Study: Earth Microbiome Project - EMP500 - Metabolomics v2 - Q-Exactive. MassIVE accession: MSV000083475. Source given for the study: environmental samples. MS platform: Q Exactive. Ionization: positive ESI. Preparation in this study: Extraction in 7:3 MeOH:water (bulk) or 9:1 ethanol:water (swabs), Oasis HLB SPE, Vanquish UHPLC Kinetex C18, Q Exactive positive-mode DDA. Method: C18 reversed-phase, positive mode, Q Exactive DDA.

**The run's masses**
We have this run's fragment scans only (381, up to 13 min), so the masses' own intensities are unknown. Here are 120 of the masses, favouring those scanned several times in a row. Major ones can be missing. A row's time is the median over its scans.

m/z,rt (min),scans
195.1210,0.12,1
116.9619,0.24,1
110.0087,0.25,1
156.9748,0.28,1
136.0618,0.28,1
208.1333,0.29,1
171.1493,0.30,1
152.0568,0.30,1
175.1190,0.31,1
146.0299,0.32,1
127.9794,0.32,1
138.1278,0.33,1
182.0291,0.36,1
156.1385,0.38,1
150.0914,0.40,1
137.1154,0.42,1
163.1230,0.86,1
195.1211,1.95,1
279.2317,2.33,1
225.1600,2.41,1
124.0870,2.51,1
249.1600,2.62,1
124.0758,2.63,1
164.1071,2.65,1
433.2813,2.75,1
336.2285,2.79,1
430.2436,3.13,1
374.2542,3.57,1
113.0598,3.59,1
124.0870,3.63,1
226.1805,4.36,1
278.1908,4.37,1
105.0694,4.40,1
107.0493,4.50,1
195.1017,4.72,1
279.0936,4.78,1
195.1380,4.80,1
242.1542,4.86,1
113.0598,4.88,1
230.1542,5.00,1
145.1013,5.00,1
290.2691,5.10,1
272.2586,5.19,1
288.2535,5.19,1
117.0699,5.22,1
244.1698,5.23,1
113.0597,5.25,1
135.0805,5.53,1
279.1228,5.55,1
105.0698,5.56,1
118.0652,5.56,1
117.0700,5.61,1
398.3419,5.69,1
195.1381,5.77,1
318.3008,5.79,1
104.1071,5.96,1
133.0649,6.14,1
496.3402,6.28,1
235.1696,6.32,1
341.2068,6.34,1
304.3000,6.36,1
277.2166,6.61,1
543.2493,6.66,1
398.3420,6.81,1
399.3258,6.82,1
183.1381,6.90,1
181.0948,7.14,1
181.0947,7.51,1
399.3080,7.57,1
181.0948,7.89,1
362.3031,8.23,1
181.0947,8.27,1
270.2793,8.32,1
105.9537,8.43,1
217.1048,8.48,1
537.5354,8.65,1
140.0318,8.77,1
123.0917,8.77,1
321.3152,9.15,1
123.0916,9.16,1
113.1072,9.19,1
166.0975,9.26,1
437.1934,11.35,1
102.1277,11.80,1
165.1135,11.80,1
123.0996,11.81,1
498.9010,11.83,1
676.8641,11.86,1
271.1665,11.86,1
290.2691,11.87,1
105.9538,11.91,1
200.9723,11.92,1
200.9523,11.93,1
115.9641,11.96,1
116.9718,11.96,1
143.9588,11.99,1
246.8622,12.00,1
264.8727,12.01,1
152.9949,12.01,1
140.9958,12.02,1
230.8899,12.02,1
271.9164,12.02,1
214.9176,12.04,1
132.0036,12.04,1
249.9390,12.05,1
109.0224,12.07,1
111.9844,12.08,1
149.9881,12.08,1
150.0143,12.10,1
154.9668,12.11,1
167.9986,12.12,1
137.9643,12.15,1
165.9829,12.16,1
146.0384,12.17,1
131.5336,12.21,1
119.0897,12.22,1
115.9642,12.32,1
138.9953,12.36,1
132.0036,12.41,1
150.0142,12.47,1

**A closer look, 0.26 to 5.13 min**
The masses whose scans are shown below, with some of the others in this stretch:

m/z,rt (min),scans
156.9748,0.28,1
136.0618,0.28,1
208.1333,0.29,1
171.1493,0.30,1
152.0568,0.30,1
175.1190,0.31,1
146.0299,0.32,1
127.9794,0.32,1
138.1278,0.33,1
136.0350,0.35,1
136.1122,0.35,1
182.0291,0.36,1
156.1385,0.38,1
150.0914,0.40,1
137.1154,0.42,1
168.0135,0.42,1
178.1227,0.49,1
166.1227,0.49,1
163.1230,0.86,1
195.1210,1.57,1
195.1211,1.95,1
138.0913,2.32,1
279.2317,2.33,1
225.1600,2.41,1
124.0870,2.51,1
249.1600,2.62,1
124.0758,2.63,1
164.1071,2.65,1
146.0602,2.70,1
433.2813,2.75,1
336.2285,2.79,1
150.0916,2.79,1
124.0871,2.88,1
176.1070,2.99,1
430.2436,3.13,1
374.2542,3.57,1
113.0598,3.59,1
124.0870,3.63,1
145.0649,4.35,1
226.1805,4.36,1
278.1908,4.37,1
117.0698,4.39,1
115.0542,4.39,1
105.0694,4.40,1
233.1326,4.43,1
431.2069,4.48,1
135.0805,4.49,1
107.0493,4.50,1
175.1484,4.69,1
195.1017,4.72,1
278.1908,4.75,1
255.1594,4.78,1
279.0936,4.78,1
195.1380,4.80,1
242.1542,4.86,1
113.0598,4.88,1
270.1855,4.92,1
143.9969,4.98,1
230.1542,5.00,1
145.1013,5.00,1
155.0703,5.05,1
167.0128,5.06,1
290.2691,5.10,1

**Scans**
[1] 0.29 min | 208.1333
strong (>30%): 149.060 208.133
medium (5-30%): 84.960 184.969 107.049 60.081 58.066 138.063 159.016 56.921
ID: The ion is C12H18NO2+.

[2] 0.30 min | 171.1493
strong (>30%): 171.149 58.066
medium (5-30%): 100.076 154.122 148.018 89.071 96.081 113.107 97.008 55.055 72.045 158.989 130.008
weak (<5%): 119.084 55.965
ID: Likely formula C9H18N2O ([M+H]+, ion C9H19N2O+).
Candidates for C9H18N2O [M+H]+, with the chance of each:
  CC1(C)CC(=NO)CC(C)(C)N1, p=0.06
  6-amino-N-cyclopropylhexanamide, NCCCCCC(=O)NC1CC1, p=0.04
  something else, p=0.90

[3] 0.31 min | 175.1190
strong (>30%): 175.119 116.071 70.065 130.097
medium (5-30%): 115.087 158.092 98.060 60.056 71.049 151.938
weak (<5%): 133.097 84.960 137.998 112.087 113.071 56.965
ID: [M+H]+ of Arginine (C6H14N4O2); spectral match. N=C(N)NCCCC(N)C(=O)O Stereochemistry is not determined.

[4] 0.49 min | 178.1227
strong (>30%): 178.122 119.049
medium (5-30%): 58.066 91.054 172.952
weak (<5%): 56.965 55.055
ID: The ion is C11H16NO+.
Candidates for C11H16NO [M]+, with the chance of each:
  (3-formylphenyl)methyl-trimethylazanium, C[N+](C)(C)Cc1cccc(C=O)c1, p=0.34
  (2-formylphenyl)methyl-trimethylazanium, C[N+](C)(C)Cc1ccccc1C=O, p=0.27
  trimethyl(phenacyl)azanium, C[N+](C)(C)CC(=O)c1ccccc1, p=0.16
  (4-formylphenyl)methyl-trimethylazanium, C[N+](C)(C)Cc1ccc(C=O)cc1, p=0.04
  something else, p=0.19

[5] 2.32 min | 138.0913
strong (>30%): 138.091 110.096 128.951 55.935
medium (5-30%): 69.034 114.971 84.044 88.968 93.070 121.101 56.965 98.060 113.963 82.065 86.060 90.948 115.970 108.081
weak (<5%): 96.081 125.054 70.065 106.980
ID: The ion is C8H12NO+.

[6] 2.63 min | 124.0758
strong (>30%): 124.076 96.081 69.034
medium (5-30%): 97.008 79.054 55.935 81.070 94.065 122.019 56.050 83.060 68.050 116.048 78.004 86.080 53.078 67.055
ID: The ion is C7H10NO+.

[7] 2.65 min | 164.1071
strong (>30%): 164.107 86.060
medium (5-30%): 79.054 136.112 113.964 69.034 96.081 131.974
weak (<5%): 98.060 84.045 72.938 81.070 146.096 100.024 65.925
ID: The ion is C10H14NO+.

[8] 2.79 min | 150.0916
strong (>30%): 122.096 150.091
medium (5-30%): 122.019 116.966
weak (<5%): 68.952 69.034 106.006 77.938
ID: The ion is C9H12NO+.

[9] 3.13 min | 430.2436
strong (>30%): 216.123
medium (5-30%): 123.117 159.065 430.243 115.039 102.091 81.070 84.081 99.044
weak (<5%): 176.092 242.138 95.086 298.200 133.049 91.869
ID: The ion is C21H36NO8+. Class: Carboxylic acids and derivatives.

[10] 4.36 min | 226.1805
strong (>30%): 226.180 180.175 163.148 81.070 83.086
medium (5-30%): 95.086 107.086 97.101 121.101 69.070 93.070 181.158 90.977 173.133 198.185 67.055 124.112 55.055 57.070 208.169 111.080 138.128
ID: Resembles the [M+H-H2O]+ spectrum of FA 13:1;O2 (m/z 227.1642); the precursor differs by +HN -O. Ion formula C13H24NO2+. Suggests O replaced by NH (such as acid to amide). The scaffold is a hypothesis.

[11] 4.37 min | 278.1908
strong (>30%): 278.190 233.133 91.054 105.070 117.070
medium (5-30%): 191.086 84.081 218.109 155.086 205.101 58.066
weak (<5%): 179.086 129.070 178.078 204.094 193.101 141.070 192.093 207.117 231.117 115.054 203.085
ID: Neutral formula C20H23N ([M+H]+); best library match Amitriptyline, SMILES CN(C)CCC=C1c2ccccc2CCc2ccccc21.

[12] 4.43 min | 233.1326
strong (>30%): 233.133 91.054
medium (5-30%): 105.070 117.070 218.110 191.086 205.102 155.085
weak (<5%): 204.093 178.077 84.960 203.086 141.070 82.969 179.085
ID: The ion is C18H17+.

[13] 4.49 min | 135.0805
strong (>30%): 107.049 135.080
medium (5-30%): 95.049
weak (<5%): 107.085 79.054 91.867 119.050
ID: The ion is C9H11O+.

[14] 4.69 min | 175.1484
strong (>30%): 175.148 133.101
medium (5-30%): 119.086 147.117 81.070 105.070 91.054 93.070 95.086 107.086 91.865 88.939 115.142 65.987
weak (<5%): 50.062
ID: The ion is C13H19+.
Candidates for C13H20O [M+H-H2O]+, with the chance of each:
  2,5,5-trimethyl-1,3,6,7-tetrahydronaphthalen-2-ol, CC1(O)CC=C2C(=CCCC2(C)C)C1, p=0.12
  CC1=CC2=CC(O)CC(C)(C)C2CC1 (in silico), p=0.03
  something else, p=0.85

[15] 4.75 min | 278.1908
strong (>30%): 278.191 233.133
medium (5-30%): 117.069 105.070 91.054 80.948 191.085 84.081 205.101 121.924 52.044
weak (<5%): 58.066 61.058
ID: The ion is C20H24N+.

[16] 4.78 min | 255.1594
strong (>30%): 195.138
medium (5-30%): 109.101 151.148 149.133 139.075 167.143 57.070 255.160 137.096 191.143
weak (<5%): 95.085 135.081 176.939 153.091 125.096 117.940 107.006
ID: Likely formula C14H22O4 ([M+H]+, ion C14H23O4+).

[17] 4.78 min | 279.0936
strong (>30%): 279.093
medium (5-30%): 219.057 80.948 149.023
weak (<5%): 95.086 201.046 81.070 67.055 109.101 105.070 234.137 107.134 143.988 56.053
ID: Neutral losses: C6H6 to 201.046. The ion is C18H16OP+.

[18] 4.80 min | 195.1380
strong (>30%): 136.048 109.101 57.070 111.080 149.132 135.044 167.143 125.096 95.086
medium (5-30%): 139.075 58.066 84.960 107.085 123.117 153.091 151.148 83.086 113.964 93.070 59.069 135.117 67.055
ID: Neutral losses: CO to 167.143, C3H6 to 153.091, CH2O2 to 149.132, C4H8 to 139.075. The ion is C12H19O2+.

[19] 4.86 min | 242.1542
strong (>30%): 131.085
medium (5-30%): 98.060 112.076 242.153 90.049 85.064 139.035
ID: The ion is C16H20NO+.

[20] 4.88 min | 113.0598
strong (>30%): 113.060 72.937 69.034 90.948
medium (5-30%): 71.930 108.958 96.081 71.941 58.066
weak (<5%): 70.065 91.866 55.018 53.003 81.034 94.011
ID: The ion is C6H9O2+. This scan alone may not settle the call. Some main peaks are unassigned, so the spectrum may be mixed.

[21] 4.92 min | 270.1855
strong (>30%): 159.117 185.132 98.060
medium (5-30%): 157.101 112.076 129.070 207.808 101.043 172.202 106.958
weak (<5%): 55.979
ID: Likely formula C18H23NO ([M+H]+, ion C18H24NO+).
Candidates for C18H23NO [M+H]+, with the chance of each:
  CC1C2Cc3ccccc3C1(C)CCN2C(=O)C1CC1, p=0.50
  Cc1cccc2c1C1(C)CCN3C(=O)CCC3C1CC2, p=0.03
  Cc1ccc2c(c1)C1(C)CCN3C(=O)CCC3C1CC2, p=0.03
  something else, p=0.44

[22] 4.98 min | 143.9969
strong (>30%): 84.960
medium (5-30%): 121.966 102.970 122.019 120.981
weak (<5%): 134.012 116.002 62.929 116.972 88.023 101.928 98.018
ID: Likely inorganic or metal-containing ion.

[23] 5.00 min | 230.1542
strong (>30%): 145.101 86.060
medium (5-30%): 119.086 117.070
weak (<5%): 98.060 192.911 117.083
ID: The ion is C15H20NO+.

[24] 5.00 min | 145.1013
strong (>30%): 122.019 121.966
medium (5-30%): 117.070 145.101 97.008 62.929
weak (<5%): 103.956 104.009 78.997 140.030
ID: Neutral losses: C2H4 to 117.070. The ion is C11H13+. This scan alone may not settle the call. Some main peaks are unassigned, so the spectrum may be mixed.

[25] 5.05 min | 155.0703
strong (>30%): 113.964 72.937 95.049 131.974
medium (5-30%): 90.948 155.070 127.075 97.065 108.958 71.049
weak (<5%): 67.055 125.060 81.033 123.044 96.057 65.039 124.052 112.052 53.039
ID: Neutral losses: CO to 127.075, C2H4O2 to 95.049. The ion is C8H11O3+. Some main peaks are unassigned, so the spectrum may be mixed.

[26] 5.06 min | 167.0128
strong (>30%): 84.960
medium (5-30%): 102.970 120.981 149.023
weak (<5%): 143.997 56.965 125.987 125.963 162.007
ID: Likely inorganic or metal-containing ion.

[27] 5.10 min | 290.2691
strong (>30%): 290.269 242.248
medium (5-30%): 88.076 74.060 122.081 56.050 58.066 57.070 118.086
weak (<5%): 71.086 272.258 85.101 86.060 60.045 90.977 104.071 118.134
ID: The ion is C16H36NO3+. Class: Organonitrogen compounds.

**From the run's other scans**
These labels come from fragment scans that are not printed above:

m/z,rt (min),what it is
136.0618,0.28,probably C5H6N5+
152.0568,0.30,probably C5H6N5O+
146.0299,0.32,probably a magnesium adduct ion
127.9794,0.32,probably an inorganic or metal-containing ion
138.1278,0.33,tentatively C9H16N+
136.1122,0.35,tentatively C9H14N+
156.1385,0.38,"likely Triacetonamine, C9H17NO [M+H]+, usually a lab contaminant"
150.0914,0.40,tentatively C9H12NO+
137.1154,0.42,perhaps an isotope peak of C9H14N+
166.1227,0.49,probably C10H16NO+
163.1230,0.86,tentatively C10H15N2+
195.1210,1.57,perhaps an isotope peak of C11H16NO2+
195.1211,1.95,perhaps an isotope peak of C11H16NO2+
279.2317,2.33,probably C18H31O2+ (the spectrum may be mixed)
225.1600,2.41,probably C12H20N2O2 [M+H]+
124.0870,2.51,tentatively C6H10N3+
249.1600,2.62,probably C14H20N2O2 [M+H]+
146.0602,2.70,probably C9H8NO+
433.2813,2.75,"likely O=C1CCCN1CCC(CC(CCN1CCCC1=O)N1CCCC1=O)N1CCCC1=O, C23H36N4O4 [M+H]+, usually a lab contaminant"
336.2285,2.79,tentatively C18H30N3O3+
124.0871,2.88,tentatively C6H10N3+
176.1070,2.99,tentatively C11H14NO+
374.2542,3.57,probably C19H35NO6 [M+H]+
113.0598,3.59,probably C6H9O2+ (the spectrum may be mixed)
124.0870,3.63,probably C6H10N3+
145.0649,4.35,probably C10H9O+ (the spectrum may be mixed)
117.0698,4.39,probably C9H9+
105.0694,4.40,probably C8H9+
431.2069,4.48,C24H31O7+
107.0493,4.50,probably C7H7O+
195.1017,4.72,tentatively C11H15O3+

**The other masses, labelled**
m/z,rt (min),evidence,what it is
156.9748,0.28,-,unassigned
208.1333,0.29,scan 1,C12H18NO2+
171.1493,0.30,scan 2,probably C9H18N2O [M+H]+
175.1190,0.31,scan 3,"putatively Arginine, C6H14N4O2 [M+H]+"
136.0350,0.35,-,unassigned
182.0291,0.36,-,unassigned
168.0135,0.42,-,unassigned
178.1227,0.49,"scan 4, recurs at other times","C11H16NO+ (perhaps background, or a peak's tail)"
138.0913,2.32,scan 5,C8H12NO+
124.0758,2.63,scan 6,C7H10NO+
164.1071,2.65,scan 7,C10H14NO+
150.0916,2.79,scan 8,C9H12NO+
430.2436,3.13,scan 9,C21H36NO8+
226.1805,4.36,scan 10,C13H24NO2+
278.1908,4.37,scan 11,"putatively Amitriptyline, C20H23N [M+H]+"
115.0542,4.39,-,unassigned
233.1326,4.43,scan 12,C18H17+
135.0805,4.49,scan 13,C9H11O+
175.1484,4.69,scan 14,C13H19+
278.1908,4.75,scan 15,C20H24N+
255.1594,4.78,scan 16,probably C14H22O4 [M+H]+
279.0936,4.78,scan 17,probably C18H16OP+
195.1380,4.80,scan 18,C12H19O2+
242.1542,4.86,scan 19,C16H20NO+
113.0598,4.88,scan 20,probably C6H9O2+ (the spectrum may be mixed)
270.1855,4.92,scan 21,probably C18H23NO [M+H]+
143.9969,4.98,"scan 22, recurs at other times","probably an inorganic or metal-containing ion (perhaps background, or a peak's tail)"
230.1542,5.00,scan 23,C15H20NO+
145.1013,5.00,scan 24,probably C11H13+ (the spectrum may be mixed)
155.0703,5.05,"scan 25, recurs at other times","probably C8H11O3+ (the spectrum may be mixed) (perhaps background, or a peak's tail)"
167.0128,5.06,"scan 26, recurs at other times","probably an inorganic or metal-containing ion (perhaps background, or a peak's tail)"
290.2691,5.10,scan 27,C16H36NO3+